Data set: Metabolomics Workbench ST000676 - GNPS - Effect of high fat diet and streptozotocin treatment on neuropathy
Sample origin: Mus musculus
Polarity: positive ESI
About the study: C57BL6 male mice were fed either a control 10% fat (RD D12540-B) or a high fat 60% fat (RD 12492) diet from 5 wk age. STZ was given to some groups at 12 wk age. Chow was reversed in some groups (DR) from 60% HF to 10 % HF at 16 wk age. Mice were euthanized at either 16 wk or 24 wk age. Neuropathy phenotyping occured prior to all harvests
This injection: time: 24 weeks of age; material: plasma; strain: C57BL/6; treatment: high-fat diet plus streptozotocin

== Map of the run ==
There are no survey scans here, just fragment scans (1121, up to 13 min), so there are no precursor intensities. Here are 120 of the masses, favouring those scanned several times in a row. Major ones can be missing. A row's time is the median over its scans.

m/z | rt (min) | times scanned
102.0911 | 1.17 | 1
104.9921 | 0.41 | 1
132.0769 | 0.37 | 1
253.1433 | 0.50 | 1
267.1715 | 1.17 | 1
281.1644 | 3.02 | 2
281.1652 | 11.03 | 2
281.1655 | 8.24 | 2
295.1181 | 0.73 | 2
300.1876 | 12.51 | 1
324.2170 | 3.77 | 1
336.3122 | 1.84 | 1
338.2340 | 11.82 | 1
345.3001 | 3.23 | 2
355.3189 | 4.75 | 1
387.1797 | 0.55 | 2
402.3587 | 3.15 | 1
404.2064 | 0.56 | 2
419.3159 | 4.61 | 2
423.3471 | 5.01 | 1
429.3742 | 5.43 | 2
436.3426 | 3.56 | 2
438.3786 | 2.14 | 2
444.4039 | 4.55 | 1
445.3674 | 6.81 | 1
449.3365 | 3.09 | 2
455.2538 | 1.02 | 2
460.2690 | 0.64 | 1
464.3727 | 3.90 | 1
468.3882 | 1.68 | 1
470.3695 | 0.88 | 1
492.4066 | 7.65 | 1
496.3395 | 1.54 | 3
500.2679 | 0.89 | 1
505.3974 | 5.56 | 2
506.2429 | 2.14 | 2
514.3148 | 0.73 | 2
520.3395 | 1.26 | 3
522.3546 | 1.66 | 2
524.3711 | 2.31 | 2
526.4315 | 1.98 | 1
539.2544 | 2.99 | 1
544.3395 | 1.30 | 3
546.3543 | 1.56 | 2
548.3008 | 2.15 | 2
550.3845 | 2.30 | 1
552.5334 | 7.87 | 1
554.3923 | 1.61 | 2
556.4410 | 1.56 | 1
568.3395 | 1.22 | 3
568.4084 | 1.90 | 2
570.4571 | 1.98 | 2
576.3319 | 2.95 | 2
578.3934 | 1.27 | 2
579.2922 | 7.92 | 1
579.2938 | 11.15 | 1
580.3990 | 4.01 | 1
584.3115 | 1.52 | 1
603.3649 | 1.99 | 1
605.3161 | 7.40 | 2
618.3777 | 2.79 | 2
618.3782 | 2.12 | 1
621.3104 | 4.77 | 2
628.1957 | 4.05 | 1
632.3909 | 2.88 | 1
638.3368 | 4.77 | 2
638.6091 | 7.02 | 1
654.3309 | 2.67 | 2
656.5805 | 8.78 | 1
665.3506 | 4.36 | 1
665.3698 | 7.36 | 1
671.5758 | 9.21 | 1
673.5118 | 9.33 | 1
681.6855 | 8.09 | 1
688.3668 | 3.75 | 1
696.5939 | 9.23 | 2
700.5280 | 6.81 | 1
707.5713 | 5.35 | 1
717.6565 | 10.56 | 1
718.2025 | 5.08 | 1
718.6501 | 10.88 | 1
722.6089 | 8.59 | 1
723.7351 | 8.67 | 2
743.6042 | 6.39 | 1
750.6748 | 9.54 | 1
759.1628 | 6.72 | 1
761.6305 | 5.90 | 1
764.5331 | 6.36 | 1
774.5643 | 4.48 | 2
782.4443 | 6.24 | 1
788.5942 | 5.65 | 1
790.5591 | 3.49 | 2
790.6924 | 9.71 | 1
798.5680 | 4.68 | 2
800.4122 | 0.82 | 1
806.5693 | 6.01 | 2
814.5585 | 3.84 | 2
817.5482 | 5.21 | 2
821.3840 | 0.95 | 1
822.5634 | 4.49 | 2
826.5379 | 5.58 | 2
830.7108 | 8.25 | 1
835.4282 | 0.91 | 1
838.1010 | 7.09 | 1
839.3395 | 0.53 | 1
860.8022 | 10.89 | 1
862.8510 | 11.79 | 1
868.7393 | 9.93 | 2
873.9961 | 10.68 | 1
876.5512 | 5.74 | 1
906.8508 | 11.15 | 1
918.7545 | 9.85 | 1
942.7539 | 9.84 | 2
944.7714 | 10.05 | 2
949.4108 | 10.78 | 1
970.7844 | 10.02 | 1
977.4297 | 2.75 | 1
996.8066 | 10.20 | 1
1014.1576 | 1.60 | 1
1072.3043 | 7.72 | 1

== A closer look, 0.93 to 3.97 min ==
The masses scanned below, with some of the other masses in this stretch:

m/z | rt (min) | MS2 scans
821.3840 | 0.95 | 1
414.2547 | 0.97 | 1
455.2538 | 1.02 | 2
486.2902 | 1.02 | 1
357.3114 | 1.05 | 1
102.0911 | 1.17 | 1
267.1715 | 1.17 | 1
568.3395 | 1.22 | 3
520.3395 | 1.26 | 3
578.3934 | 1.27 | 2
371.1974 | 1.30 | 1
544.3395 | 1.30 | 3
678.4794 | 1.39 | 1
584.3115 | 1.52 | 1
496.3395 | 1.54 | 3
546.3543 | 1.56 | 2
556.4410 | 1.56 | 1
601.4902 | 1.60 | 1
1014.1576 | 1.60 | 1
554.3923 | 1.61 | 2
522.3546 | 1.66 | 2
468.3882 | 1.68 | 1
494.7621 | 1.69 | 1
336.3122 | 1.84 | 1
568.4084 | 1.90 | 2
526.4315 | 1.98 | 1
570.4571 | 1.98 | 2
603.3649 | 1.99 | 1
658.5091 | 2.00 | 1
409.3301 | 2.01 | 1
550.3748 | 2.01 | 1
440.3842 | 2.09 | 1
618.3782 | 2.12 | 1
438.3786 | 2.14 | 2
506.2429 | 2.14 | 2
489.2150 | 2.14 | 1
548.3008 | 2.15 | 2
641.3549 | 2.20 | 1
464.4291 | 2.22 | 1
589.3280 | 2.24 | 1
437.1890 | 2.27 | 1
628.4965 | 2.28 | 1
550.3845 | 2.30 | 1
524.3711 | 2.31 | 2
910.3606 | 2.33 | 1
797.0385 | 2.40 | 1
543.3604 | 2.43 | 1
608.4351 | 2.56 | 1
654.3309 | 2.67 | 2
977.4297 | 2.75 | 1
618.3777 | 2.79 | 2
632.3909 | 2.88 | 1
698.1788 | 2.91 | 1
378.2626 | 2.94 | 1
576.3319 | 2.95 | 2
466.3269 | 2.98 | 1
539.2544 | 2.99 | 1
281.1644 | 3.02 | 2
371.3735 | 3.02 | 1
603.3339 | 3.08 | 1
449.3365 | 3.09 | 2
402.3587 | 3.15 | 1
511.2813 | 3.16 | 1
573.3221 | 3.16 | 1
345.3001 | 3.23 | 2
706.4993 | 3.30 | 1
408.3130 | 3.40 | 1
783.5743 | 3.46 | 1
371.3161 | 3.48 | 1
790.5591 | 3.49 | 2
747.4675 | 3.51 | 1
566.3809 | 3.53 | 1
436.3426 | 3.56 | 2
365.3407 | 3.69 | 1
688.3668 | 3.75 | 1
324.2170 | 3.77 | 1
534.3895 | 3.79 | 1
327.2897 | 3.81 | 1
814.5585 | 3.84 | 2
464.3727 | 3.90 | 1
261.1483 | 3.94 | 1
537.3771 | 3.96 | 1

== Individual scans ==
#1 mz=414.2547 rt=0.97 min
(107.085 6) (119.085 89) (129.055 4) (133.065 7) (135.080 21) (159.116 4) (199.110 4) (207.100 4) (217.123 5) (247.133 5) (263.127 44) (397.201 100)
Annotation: Small ions: 119.085 C9H11+, 107.085 C8H11+. No confident formula. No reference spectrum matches.

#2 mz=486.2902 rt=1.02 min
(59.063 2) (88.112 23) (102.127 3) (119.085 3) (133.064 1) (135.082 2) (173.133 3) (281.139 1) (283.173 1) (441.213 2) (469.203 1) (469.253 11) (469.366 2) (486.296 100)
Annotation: Small ions: 173.133 C13H17+, 119.085 C9H11+, 102.127 C6H16N+, 88.112 C5H14N+. No confident formula. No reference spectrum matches.

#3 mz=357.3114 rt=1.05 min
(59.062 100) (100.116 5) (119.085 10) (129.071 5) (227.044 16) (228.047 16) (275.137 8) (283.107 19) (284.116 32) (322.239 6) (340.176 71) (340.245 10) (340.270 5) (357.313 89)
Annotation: Ion formula probably C20H41N2O3+. Another ion of the same compound would help confirm this. Some main peaks are unassigned, so the spectrum may be mixed.

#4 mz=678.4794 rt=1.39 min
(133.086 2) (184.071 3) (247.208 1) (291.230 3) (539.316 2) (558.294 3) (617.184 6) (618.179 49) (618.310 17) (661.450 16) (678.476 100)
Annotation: Ion formula probably C35H68NO11+. A better scan would help confirm this.

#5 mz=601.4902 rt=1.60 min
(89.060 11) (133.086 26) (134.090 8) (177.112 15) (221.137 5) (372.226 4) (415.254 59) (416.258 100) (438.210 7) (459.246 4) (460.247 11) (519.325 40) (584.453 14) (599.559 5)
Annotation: Small ions: 133.086 C6H13O3+, 89.060 C4H9O2+. Possible markers: 133.086 (polyethylene glycol unit). No confident formula. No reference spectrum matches.

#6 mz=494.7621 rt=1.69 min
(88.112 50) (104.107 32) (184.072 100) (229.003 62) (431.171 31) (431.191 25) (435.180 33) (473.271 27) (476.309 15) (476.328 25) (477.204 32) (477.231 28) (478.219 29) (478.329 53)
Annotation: Small ions: 104.107 C5H14NO+, 88.112 C5H14N+. Possible markers: 104.107 (choline). No confident formula. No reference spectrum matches.

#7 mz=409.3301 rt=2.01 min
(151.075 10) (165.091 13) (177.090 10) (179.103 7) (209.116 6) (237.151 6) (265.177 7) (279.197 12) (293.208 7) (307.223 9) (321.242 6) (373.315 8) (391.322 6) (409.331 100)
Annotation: Ion formula probably C25H45O4+. A better scan would help confirm this.

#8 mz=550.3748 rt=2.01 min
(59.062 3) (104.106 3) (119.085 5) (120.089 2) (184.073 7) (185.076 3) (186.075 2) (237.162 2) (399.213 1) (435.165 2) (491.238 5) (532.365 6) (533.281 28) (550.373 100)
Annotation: Mass differences fit H2O to 532.365. Small ions: 119.085 C9H11+, 104.106 C5H14NO+. No confident formula. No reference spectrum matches.

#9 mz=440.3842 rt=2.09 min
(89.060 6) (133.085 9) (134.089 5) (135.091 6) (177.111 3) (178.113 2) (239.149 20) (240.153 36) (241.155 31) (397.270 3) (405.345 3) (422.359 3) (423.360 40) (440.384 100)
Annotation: Small ions: 135.091 C8H11N2+, 89.060 C4H9O2+. Possible markers: 89.060 (polyethylene glycol unit). No confident formula. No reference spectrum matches.

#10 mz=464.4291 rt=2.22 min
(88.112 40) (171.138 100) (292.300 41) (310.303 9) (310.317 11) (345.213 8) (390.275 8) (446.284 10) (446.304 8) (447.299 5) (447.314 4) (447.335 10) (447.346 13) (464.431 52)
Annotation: Small ions: 171.138 C10H19O2+, 88.112 C5H14N+. No confident formula. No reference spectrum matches.

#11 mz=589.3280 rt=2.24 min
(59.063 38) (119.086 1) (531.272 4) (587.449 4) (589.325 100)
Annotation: Ion formula probably C35H45N2O6+. Another ion of the same compound would help confirm this.

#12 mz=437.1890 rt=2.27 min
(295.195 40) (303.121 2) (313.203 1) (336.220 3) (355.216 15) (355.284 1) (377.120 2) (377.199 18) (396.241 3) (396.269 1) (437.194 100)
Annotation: Formula candidates: C25H29N2O3S+, score 0.30. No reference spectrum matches.

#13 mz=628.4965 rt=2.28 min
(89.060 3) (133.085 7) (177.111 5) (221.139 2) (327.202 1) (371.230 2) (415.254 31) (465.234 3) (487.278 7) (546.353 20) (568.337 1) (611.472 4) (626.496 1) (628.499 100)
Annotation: C32H70NO10+; most likely C32H66O10 as [M+NH4]+. No structure assigned. Class: Organooxygen compounds.
Peak assignments:
- 89.060 C4H9O2+
- 133.085 C6H13O3+
- 177.111 C8H17O4+
- 221.139 C10H21O5+
- 415.254 C18H39O10+
- 611.472 C32H67O10+ loss of NH3
Possible structures for C32H66O10 [M+NH4]+ (probability):
- CCCCCCCCCCCCCCOCCOCCOCCOCCOCCOCCOCCOCCOCCO, p=0.44
- CCCCCCCCCCCCC(C)OCCOCCOCCOCCOCCOCCOCCOCCOCCO (in silico), p=0.03
- other, p=0.53

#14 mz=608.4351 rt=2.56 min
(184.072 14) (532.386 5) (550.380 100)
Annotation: Ion formula probably C29H63NNaO10+. Another ion of the same compound would help confirm this. Some main peaks are unassigned, so the spectrum may be mixed.

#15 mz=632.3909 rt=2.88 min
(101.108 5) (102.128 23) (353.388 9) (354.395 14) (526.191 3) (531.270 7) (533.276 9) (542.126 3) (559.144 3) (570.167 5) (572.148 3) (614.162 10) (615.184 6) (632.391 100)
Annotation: Small ions: 102.128 C6H16N+, 101.108 C5H13N2+. No confident formula. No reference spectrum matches.

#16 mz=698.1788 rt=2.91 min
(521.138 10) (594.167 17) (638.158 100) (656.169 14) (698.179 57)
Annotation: Mass differences fit C2H2O to 656.169, C2H4O2 to 638.158. Formula candidates: C26H36NO21+, score 0.34. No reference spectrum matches.

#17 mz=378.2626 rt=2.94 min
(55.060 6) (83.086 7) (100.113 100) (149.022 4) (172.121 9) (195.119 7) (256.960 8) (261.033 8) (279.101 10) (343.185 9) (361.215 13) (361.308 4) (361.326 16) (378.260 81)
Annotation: Small ions: 100.113 C6H14N+, 83.086 C6H11+. No confident formula. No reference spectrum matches.

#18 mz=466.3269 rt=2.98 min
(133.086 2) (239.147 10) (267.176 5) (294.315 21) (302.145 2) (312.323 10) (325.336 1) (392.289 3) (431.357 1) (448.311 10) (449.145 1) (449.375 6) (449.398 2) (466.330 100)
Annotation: Ion formula probably C23H49NO6P+. A better scan would help confirm this.

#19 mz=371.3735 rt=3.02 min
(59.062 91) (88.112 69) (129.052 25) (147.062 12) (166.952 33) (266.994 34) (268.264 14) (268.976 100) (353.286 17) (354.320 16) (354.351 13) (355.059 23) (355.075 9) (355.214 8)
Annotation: Small ions: 88.112 C5H14N+. No confident formula. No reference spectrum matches.

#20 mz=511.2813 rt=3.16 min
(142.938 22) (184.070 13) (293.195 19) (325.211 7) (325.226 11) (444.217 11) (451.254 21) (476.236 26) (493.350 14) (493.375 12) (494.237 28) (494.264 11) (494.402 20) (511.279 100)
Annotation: No confident formula. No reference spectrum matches.

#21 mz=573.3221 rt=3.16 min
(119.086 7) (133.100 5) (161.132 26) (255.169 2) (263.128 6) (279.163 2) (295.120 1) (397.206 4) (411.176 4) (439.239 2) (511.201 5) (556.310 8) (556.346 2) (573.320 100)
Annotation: Small ions: 161.132 C12H17+, 119.086 C9H11+. No confident formula. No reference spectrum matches.

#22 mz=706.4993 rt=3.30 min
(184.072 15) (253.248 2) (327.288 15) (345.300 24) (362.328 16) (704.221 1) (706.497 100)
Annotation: Formula candidates: C37H73NO9P+, score 0.22. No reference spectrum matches.

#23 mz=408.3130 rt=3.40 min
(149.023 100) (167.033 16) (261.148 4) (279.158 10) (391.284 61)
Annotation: C24H42NO4+; most likely C24H38O4 as [M+NH4]+. No structure assigned. Class: Benzene and substituted derivatives.
Peak assignments:
- 149.023 C8H5O3+
- 167.033 C8H7O4+
- 279.158 C16H23O4+
- 391.284 C24H39O4+ loss of NH3

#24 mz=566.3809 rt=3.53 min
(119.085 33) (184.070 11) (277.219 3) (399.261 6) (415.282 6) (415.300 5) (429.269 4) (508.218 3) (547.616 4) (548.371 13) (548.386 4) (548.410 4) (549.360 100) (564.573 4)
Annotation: Mass differences fit H2O to 548.371. Small ions: 119.085 C9H11+. No confident formula. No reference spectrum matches.

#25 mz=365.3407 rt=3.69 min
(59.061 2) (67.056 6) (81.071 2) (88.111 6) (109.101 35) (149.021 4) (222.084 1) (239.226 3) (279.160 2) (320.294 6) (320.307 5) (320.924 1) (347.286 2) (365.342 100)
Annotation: Ion formula probably C24H45O2+. A better scan would help confirm this.
Peak assignments:
- 109.101 C8H13+
- 365.342 C24H45O2+ (precursor)

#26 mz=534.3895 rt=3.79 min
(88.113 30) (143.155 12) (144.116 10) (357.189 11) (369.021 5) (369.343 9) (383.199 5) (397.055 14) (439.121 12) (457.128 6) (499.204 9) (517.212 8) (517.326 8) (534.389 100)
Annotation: Small ions: 143.155 C8H19N2+, 88.113 C5H14N+. No confident formula. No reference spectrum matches.

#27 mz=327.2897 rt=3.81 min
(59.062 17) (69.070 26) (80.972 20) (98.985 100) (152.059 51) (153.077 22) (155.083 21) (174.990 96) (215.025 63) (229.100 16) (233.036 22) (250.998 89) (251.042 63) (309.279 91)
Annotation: Mass differences fit H2O to 309.279. Small ions: 69.070 C5H9+. No confident formula. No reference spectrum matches.

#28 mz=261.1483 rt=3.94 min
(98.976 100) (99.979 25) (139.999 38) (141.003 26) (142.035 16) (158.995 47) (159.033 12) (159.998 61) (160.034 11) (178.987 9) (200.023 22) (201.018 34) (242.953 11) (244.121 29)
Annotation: Mass differences fit NH3 to 244.121. No confident formula. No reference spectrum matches.

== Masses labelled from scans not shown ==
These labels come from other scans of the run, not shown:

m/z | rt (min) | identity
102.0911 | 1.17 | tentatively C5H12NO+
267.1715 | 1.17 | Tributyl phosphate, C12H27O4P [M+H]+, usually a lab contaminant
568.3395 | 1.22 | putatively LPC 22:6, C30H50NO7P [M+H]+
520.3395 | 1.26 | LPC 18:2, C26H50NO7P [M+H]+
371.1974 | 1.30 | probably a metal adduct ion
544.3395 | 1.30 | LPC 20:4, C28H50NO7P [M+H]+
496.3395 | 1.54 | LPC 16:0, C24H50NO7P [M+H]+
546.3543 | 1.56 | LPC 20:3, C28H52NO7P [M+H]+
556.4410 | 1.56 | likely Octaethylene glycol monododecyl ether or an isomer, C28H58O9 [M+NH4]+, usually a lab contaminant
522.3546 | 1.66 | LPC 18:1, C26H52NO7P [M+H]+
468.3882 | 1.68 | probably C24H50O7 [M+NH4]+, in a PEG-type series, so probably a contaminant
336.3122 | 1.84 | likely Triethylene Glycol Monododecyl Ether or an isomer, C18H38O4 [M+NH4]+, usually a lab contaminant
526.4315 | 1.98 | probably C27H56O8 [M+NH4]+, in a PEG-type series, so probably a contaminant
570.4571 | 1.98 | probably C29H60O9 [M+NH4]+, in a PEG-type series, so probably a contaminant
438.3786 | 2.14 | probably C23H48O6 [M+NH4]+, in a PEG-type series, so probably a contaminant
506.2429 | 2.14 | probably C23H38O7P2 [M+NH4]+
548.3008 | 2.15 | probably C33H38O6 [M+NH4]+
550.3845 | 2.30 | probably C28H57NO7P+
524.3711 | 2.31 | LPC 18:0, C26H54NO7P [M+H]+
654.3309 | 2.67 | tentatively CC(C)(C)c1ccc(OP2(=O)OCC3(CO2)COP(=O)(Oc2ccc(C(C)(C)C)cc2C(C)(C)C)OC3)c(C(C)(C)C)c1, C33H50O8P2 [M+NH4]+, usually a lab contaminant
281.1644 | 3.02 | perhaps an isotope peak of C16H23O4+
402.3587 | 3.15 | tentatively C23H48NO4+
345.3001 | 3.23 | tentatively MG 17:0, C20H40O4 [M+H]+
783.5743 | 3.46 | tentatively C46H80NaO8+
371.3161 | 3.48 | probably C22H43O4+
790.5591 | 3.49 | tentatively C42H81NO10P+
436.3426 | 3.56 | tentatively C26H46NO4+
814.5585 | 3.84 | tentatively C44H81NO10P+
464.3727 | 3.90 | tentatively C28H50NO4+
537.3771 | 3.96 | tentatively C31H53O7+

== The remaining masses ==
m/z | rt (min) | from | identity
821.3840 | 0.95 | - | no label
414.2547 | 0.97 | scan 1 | no label
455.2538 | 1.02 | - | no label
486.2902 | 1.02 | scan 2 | no label
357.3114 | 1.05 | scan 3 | tentatively C20H41N2O3+ (the spectrum may be mixed)
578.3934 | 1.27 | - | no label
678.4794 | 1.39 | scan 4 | tentatively C35H68NO11+
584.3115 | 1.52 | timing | probably [M+K]+ of the molecule that gives 546.3543 (LPC 20:3)
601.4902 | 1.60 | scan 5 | no label
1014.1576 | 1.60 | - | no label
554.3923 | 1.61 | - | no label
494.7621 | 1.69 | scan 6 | no label
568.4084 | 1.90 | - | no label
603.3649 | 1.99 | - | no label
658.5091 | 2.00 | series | likely an ethoxylated polymer, in a series with steps of C2H4O
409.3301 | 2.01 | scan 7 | tentatively C25H45O4+
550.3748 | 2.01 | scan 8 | no label
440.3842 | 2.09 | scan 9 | no label
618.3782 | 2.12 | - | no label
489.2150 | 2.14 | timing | probably [M+H]+ of the molecule that gives 506.2429 (C23H38O7P2)
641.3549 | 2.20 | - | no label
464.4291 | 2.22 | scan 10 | no label
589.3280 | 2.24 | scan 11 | tentatively C35H45N2O6+
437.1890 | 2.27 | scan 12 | no label
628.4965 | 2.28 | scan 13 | probably C32H66O10 [M+NH4]+, in a PEG-type series, so probably a contaminant
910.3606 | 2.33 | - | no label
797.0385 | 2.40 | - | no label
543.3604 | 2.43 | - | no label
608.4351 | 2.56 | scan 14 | tentatively C29H63NNaO10+ (the spectrum may be mixed)
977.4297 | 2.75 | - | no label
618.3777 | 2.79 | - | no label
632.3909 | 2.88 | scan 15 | no label
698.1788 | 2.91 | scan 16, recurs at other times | no label (perhaps background, or a peak's tail)
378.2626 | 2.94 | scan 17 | no label
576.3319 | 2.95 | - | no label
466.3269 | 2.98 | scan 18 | tentatively C23H49NO6P+
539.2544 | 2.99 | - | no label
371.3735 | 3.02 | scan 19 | no label
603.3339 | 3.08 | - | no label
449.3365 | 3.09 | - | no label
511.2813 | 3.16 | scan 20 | no label
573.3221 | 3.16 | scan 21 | no label
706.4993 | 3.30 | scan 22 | no label
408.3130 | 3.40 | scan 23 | probably C24H38O4 [M+NH4]+
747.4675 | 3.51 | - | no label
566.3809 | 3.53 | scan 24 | no label
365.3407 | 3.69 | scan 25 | tentatively C24H45O2+
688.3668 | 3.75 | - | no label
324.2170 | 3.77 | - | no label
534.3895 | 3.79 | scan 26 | no label
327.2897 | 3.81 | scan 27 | no label
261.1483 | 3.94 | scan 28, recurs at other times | no label (perhaps background, or a peak's tail)

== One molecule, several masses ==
- At 1.56 min, 2 masses probably come from one molecule, LPC 20:3 (C28H52NO7P): 546.3543 [M+H]+ and 584.3115 [M+K]+.
- At 2.14 min, 2 masses probably come from one molecule, C23H38O7P2: 506.2429 [M+NH4]+ and 489.2150 [M+H]+.